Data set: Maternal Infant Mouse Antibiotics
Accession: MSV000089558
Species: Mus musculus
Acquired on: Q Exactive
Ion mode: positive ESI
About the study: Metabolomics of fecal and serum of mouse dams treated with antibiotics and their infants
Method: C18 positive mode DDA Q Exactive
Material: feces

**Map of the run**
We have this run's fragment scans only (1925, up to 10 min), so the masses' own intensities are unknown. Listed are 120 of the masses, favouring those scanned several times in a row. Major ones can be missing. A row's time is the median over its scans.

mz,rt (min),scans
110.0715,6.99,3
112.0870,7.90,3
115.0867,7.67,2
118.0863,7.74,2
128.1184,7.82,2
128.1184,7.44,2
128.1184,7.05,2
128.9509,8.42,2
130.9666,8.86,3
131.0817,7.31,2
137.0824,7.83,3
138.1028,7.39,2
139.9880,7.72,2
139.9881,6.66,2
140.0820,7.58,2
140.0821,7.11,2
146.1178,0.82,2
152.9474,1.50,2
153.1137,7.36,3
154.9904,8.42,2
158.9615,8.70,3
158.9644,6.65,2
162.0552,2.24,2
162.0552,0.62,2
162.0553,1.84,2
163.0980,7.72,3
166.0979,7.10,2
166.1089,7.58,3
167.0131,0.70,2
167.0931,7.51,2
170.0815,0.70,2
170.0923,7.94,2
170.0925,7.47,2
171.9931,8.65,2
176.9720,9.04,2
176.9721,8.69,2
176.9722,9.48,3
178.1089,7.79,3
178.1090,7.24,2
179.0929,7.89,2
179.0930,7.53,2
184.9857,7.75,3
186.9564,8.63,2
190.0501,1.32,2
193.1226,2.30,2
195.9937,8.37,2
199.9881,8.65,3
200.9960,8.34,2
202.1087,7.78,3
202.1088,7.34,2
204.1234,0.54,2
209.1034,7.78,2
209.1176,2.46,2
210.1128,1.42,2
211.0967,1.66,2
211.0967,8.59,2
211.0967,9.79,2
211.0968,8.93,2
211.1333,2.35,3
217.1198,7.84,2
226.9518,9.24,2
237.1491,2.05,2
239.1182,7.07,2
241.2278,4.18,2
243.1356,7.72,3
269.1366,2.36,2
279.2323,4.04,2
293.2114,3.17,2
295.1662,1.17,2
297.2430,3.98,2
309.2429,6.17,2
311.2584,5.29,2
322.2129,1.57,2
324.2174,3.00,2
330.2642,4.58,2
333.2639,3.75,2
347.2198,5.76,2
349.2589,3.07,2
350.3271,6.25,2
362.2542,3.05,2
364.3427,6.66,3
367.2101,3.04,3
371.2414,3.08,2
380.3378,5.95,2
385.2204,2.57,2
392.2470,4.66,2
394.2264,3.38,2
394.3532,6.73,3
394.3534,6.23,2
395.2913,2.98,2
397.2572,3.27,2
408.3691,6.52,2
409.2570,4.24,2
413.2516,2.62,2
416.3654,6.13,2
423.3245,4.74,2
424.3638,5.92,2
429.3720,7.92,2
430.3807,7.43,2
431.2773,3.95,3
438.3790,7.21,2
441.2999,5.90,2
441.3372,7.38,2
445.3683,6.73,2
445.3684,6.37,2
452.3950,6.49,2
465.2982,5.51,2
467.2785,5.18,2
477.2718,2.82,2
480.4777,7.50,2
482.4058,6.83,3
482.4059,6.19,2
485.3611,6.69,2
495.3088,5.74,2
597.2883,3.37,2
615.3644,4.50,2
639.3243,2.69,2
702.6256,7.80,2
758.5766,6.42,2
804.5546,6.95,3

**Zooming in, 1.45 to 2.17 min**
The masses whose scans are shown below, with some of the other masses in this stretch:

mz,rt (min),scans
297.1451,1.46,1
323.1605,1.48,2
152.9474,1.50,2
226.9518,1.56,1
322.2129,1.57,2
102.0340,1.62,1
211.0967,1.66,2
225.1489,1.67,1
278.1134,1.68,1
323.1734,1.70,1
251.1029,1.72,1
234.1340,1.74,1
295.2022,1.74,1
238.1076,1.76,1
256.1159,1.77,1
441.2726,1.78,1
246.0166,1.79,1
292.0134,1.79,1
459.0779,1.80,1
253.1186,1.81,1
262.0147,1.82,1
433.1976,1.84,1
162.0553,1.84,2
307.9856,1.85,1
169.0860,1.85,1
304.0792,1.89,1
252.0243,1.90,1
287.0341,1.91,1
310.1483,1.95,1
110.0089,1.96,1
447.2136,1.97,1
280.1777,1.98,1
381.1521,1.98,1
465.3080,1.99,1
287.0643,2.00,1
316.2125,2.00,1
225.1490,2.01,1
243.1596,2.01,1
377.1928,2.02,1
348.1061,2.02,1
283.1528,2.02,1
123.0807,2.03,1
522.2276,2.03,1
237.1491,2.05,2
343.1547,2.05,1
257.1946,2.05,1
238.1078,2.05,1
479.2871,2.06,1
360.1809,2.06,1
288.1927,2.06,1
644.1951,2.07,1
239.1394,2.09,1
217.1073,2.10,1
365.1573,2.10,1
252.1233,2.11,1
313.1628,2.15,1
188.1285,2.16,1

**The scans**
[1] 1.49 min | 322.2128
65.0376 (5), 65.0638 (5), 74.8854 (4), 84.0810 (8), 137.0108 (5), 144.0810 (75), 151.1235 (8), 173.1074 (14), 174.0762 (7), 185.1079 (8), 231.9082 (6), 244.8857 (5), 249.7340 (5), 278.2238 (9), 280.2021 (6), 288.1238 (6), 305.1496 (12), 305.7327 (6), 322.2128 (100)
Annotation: Tentative composition C17H28N3O3+.
Annotated peaks:
- 84.0810: C5H10N+
- 144.0810: C10H10N+ (loss of C7H18N2O3)
- 151.1235: C9H15N2+ (loss of C8H13NO3)
- 173.1074: C11H13N2+ (loss of C6H15NO3)
- 278.2238: C16H28N3O+ (loss of CO2)
- 280.2021: C15H26N3O2+ (loss of C2H2O)
- 322.2128: C17H28N3O3+ precursor

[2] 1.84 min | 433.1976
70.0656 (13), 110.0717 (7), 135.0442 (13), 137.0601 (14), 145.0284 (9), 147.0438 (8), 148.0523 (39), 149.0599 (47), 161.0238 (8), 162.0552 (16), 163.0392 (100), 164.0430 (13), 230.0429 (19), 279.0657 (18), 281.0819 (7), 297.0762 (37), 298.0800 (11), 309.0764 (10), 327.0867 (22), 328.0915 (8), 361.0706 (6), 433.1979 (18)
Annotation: Fragments with one fitting formula: 137.0601 C8H9O2+, 110.0717 C5H8N3+, 70.0656 C4H8N+.

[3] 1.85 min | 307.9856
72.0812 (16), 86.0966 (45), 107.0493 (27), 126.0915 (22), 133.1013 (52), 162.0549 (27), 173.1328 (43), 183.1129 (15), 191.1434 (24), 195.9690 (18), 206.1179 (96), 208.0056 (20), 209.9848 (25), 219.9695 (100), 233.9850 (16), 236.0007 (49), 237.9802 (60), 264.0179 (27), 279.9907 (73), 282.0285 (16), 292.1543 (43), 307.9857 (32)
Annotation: Likely metal adduct ion.

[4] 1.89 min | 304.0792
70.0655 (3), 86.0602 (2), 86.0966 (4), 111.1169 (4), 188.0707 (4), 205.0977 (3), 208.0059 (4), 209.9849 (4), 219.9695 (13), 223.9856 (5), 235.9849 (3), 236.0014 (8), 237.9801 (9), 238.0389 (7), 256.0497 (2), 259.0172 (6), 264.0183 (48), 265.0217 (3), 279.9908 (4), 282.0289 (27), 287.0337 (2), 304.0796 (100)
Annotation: Fragments with one fitting formula: 86.0966 C5H12N+, 70.0655 C4H8N+.

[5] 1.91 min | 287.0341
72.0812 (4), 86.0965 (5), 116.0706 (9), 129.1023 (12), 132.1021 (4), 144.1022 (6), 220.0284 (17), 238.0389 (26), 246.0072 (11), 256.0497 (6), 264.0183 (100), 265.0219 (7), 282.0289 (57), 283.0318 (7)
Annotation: Fragments with one fitting formula: 86.0965 C5H12N+.

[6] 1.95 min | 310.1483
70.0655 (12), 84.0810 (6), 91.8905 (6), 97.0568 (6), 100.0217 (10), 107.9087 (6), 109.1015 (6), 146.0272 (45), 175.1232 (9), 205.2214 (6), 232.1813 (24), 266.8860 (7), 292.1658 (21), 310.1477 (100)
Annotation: Tentative composition C15H21N2O5+. The selected precursor is its M+1 isotope peak.

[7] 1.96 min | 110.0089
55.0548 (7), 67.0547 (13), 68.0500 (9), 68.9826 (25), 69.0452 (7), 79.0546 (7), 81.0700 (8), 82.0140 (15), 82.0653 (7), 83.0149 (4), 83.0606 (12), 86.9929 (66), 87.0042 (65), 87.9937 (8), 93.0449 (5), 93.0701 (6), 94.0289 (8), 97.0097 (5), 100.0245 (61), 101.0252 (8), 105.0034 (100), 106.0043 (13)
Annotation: Probably not a sample metabolite as such: magnesium adduct ion, MgC3H4NO2+.

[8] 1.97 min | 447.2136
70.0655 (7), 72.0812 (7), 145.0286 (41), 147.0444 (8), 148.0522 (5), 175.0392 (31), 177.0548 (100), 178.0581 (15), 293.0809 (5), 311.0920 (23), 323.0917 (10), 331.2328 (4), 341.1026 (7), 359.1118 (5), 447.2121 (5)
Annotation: Fragments with one fitting formula: 72.0812 C4H10N+, 70.0655 C4H8N+. Candidate ion formulas, none certain: C23H31N2O7+, score 0.22.

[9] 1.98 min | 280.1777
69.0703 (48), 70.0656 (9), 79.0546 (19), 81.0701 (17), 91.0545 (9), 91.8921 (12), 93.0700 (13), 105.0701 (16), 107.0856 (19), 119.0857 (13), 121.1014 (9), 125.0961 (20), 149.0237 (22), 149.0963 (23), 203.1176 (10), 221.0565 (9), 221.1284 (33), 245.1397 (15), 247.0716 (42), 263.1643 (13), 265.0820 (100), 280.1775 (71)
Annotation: Mass differences fit H2O + NH3 to 245.1397. Fragments with one fitting formula: 121.1014 C9H13+, 119.0857 C9H11+, 107.0856 C8H11+, 105.0701 C8H9+, 93.0700 C7H9+, 91.0545 C7H7+, 81.0701 C6H9+, 79.0546 C6H7+, 70.0656 C4H8N+, 69.0703 C5H9+.

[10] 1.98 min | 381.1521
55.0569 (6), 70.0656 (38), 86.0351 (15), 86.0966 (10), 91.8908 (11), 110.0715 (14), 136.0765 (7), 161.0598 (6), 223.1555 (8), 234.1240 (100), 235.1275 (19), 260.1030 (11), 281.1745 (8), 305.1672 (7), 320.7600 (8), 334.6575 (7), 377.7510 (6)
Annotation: Fragments with one fitting formula: 110.0715 C5H8N3+, 86.0966 C5H12N+, 70.0656 C4H8N+. Candidate ion formulas, none certain: C15H21N6O6+, score 0.50.

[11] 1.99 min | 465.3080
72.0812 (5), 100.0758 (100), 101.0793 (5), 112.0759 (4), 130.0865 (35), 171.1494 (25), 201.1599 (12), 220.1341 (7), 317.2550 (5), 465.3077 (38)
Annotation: Likely formula C24H40N4O5 ([M+H]+, ion C24H41N4O5+).
Structure candidates for C24H40N4O5 [M+H]+, most likely first:
- CC(=O)NCCCNCCCCN(CCCNC(=O)C(C)O)C(=O)CCc1ccc(O)cc1 (in silico) (0.11)
- not listed (0.89)
Annotated peaks:
- 72.0812: C4H10N+
- 100.0758: C5H10NO+
- 112.0759: C6H10NO+
- 130.0865: C6H12NO2+
- 171.1494: C9H19N2O+
- 201.1599: C10H21N2O2+
- 220.1341: C13H18NO2+
- 317.2550: C15H33N4O3+ (loss of C9H8O2)
- 465.3077: C24H41N4O5+ precursor

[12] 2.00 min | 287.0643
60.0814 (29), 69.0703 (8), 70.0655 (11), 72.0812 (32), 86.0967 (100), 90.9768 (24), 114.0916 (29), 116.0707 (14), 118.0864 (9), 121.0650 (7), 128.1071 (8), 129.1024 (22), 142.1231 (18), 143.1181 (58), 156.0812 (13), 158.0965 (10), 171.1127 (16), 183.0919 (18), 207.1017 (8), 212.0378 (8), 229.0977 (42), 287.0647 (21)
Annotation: Tentative composition C12H12N2NaO5+. Another ion of the same compound would help confirm this.

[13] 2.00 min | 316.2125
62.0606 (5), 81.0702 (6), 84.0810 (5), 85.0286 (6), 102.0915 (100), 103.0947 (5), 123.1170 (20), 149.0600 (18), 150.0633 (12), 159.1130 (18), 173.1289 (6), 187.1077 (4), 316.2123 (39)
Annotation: Likely formula C16H29NO5 ([M+H]+, ion C16H30NO5+). This scan alone may not settle the call.
Annotated peaks:
- 62.0606: C2H8NO+
- 81.0702: C6H9+
- 84.0810: C5H10N+
- 85.0286: C4H5O2+
- 102.0915: C5H12NO+
- 123.1170: C9H15+ (loss of C7H15NO5)
- 149.0600: C9H9O2+
- 316.2123: C16H30NO5+ precursor

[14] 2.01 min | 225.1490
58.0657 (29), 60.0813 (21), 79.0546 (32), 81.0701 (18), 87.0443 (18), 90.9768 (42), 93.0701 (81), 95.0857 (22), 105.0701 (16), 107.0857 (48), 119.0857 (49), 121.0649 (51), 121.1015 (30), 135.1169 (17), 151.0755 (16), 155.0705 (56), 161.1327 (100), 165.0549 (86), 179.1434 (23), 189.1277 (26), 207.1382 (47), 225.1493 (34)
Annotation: Likely formula C13H20O3 ([M+H]+, ion C13H21O3+).
Annotated peaks:
- 79.0546: C6H7+ (loss of C7H14O3)
- 81.0701: C6H9+ (loss of C7H12O3)
- 87.0443: C4H7O2+ (loss of C9H14O)
- 93.0701: C7H9+ (loss of C6H12O3)
- 95.0857: C7H11+ (loss of C6H10O3)
- 105.0701: C8H9+ (loss of C5H12O3)
- 107.0857: C8H11+ (loss of C5H10O3)
- 119.0857: C9H11+ (loss of C4H10O3)
- 121.0649: C8H9O+ (loss of C5H12O2)
- 121.1015: C9H13+ (loss of C4H8O3)
- 135.1169: C10H15+ (loss of C3H6O3)
- 151.0755: C9H11O2+ (loss of C4H10O)
- 155.0705: C8H11O3+ (loss of C5H10)
- 161.1327: C12H17+ (loss of CH2O2 + H2O)
- 179.1434: C12H19O+ (loss of CH2O2)
- 189.1277: C13H17O+ (loss of 2 H2O)
- 207.1382: C13H19O2+ (loss of H2O)
- 225.1493: C13H21O3+ precursor

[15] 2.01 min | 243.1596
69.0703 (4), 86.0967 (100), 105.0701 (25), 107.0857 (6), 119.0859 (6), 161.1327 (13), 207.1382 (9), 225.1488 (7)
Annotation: Fragments with one fitting formula: 107.0857 C8H11+, 86.0967 C5H12N+.

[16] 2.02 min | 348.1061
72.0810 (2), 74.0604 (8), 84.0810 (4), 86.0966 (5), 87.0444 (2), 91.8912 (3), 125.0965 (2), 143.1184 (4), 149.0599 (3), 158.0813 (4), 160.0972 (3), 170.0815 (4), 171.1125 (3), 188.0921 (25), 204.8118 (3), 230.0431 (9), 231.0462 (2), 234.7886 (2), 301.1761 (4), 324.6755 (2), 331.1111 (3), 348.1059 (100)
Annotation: Fragments with one fitting formula: 170.0815 C8H12NO3+, 160.0972 C7H14NO3+, 158.0813 C7H12NO3+, 143.1184 C7H15N2O+, 125.0965 C8H13O+, 87.0444 C4H7O2+, 86.0966 C5H12N+, 84.0810 C5H10N+, 74.0604 C3H8NO+, 72.0810 C4H10N+. Candidate ion formulas, none certain: C10H23NO10P+, score 0.27; C12H23KNO8+, score 0.15; C15H19NNaO7+, score 0.14.

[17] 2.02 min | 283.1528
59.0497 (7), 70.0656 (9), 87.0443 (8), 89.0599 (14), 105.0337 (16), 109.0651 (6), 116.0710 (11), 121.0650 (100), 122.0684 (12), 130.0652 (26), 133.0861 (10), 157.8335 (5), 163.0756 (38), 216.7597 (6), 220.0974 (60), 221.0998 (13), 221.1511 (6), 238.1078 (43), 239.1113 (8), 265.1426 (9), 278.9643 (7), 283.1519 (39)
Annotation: Tentative composition C13H24NaO5+. This scan alone may not settle the call.
Annotated peaks:
- 59.0497: C3H7O+
- 87.0443: C4H7O2+ (loss of C9H17NaO3)
- 89.0599: C4H9O2+ (loss of C9H15NaO3)
- 105.0337: C7H5O+
- 109.0651: C7H9O+
- 121.0650: C8H9O+
- 133.0861: C6H13O3+ (loss of C7H11NaO2)
- 163.0756: C10H11O2+
- 221.1511: C12H22NaO2+ (loss of CH2O3)
- 283.1519: C13H24NaO5+ precursor

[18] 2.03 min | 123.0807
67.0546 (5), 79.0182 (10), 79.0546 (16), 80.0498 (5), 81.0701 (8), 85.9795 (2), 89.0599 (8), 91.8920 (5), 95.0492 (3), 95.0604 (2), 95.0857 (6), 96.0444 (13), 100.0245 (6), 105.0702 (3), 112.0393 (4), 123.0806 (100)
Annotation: Likely formula C8H10O ([M+H]+, ion C8H11O+).
Structure candidates for C8H10O [M+H]+, most likely first:
- 2-Phenylethanol, OCCc1ccccc1 (0.11)
- 1-Phenylethanol, CC(O)c1ccccc1 (0.05)
- 2-Ethylphenol, CCc1ccccc1O (0.05)
- not listed (0.79)
Annotated peaks:
- 67.0546: C5H7+ (loss of C3H4O)
- 79.0182: C5H3O+ (loss of C3H8)
- 79.0546: C6H7+ (loss of C2H4O)
- 81.0701: C6H9+ (loss of C2H2O)
- 95.0492: C6H7O+ (loss of C2H4)
- 95.0857: C7H11+ (loss of CO)
- 105.0702: C8H9+ (loss of H2O)
- 123.0806: C8H11O+ precursor

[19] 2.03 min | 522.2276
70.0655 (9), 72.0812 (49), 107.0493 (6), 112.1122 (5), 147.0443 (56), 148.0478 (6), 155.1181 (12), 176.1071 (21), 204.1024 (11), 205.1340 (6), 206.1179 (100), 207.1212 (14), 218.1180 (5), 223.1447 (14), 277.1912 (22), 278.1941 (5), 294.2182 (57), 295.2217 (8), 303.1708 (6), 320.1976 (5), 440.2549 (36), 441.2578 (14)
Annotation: Fragments with one fitting formula: 155.1181 C8H15N2O+, 112.1122 C7H14N+, 107.0493 C7H7O+, 72.0812 C4H10N+, 70.0655 C4H8N+. Candidate ion formulas, none certain: C25H36N3O7S+, score 0.43.

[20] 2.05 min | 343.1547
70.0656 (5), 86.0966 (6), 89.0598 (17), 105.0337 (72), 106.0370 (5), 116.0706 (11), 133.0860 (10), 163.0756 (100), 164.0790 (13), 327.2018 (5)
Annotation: Tentatively Di(propylene glycol) dibenzoate, CC(COCC(C)OC(=O)c1ccccc1)OC(=O)c1ccccc1 (C20H22O5, [M+H]+).
Structure candidates for C20H22O5 [M+H]+, most likely first:
- Di(propylene glycol) dibenzoate, CC(COCC(C)OC(=O)c1ccccc1)OC(=O)c1ccccc1 (0.58)
- 2-(2-benzoyloxypropoxy)propyl benzoate, CC(COC(=O)c1ccccc1)OCC(C)OC(=O)c1ccccc1 (0.11)
- 3-(3-benzoyloxypropoxy)propyl benzoate, O=C(OCCCOCCCOC(=O)c1ccccc1)c1ccccc1 (0.10)
- 2-(1-benzoyloxypropan-2-yloxy)propyl benzoate, CC(COC(=O)c1ccccc1)OC(C)COC(=O)c1ccccc1 (0.09)
- not listed (0.12)
Annotated peaks:
- 105.0337: C7H5O+
- 163.0756: C10H11O2+ (loss of C10H12O3)

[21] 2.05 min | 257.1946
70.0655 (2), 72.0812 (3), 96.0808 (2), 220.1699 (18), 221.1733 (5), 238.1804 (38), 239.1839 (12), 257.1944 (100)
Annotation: Likely formula C14H25NO3 ([M+H]+, ion C14H26NO3+). The selected precursor is its M+1 isotope peak.

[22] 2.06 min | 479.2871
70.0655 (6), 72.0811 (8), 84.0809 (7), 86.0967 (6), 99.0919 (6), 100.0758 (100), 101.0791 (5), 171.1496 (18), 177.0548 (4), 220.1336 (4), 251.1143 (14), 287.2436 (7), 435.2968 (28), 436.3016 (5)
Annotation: Mass differences fit CO2 to 435.2968. Fragments with one fitting formula: 171.1496 C9H19N2O+, 100.0758 C5H10NO+, 99.0919 C5H11N2+, 86.0967 C5H12N+, 84.0809 C5H10N+, 72.0811 C4H10N+, 70.0655 C4H8N+. Candidate ion formulas, none certain: C24H39N4O6+, score 0.18.

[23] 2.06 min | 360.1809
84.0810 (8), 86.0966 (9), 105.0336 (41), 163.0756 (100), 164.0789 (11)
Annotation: Tentatively Di(propylene glycol) dibenzoate, CC(COCC(C)OC(=O)c1ccccc1)OC(=O)c1ccccc1 (C20H22O5, [M+NH4]+).
Structure candidates for C20H22O5 [M+NH4]+, most likely first:
- Di(propylene glycol) dibenzoate, CC(COCC(C)OC(=O)c1ccccc1)OC(=O)c1ccccc1 (0.61)
- 2-(2-benzoyloxypropoxy)propyl benzoate, CC(COC(=O)c1ccccc1)OCC(C)OC(=O)c1ccccc1 (0.14)
- 2-(1-benzoyloxypropan-2-yloxy)propyl benzoate, CC(COC(=O)c1ccccc1)OC(C)COC(=O)c1ccccc1 (0.06)
- 3-(3-benzoyloxypropoxy)propyl benzoate, O=C(OCCCOCCCOC(=O)c1ccccc1)c1ccccc1 (0.04)
- not listed (0.15)
Annotated peaks:
- 105.0336: C7H5O+
- 163.0756: C10H11O2+ (loss of C10H15NO3)

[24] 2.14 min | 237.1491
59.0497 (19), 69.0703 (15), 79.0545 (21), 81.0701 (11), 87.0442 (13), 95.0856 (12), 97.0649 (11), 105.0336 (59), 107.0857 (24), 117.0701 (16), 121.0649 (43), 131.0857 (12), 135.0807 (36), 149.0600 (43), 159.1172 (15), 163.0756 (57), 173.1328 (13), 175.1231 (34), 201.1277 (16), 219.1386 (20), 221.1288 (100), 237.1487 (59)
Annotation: Likely formula C14H20O3 ([M+H]+, ion C14H21O3+).
Annotated peaks:
- 59.0497: C3H7O+ (loss of C11H14O2)
- 69.0703: C5H9+ (loss of C9H12O3)
- 79.0545: C6H7+ (loss of C8H14O3)
- 81.0701: C6H9+ (loss of C8H12O3)
- 87.0442: C4H7O2+ (loss of C10H14O)
- 95.0856: C7H11+ (loss of C7H10O3)
- 97.0649: C6H9O+ (loss of C8H12O2)
- 105.0336: C7H5O+ (loss of C7H16O2)
- 107.0857: C8H11+ (loss of C6H10O3)
- 117.0701: C9H9+ (loss of C5H12O3)
- 121.0649: C8H9O+ (loss of C6H12O2)
- 131.0857: C10H11+ (loss of C4H10O3)
- 135.0807: C9H11O+ (loss of C5H10O2)
- 149.0600: C9H9O2+ (loss of C5H12O)
- 159.1172: C12H15+ (loss of C2H6O3)
- 163.0756: C10H11O2+ (loss of C4H10O)
- 173.1328: C13H17+ (loss of CH2O2 + H2O)
- 201.1277: C14H17O+ (loss of 2 H2O)
- 219.1386: C14H19O2+ (loss of H2O)
- 237.1487: C14H21O3+ precursor

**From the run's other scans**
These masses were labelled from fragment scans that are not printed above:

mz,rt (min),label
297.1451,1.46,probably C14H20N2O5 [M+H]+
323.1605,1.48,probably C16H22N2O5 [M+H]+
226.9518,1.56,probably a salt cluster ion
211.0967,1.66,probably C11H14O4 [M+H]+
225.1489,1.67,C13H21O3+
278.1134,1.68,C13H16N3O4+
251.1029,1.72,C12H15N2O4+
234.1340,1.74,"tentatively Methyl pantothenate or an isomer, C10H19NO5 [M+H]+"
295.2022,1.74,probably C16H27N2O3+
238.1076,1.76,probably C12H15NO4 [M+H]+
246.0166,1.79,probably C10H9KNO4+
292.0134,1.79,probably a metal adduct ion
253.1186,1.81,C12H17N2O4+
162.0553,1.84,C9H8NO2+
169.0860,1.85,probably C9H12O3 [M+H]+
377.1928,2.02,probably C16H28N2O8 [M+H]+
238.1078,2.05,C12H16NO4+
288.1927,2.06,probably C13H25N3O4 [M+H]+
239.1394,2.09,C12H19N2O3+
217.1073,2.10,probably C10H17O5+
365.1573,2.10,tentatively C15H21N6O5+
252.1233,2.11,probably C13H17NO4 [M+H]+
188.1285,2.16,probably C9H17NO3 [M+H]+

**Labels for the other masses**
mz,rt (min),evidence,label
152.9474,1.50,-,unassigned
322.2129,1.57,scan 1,tentatively C17H28N3O3+
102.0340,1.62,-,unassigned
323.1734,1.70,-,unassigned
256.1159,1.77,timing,probably [M+Na]+ of the molecule that gives 234.1340 (tentatively Methyl pantothenate or an isomer)
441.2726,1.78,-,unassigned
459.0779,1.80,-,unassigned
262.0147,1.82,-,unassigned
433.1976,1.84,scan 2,unassigned
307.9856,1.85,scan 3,probably a metal adduct ion
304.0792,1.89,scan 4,unassigned
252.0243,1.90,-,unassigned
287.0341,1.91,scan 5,unassigned
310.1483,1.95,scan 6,perhaps an isotope peak of C15H21N2O5+
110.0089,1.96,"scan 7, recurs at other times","probably a magnesium adduct ion (perhaps background, or a peak's tail)"
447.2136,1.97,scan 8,unassigned
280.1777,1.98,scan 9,unassigned
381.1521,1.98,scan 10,unassigned
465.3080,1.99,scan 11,probably C24H40N4O5 [M+H]+
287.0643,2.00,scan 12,tentatively C12H12N2NaO5+
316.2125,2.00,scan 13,probably C16H29NO5 [M+H]+
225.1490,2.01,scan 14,probably C13H20O3 [M+H]+
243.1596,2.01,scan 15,unassigned
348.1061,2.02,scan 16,unassigned
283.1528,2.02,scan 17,tentatively C13H24NaO5+
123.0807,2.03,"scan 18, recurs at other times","probably C8H10O [M+H]+ (perhaps background, or a peak's tail)"
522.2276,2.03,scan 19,unassigned
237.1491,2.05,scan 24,probably C14H20O3 [M+H]+
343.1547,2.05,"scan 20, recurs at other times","tentatively Di(propylene glycol) dibenzoate, C20H22O5 [M+H]+, usually a lab contaminant (perhaps background, or a peak's tail)"
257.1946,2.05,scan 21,perhaps an isotope peak of C14H26NO3+
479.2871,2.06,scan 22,unassigned
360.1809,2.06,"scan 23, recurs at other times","tentatively Di(propylene glycol) dibenzoate, C20H22O5 [M+NH4]+, usually a lab contaminant (perhaps background, or a peak's tail)"
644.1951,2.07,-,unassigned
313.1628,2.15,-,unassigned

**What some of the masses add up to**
- At 1.74 min, 2 masses probably come from one molecule, tentatively Methyl pantothenate or an isomer (C10H19NO5): 234.1340 [M+H]+ and 256.1159 [M+Na]+.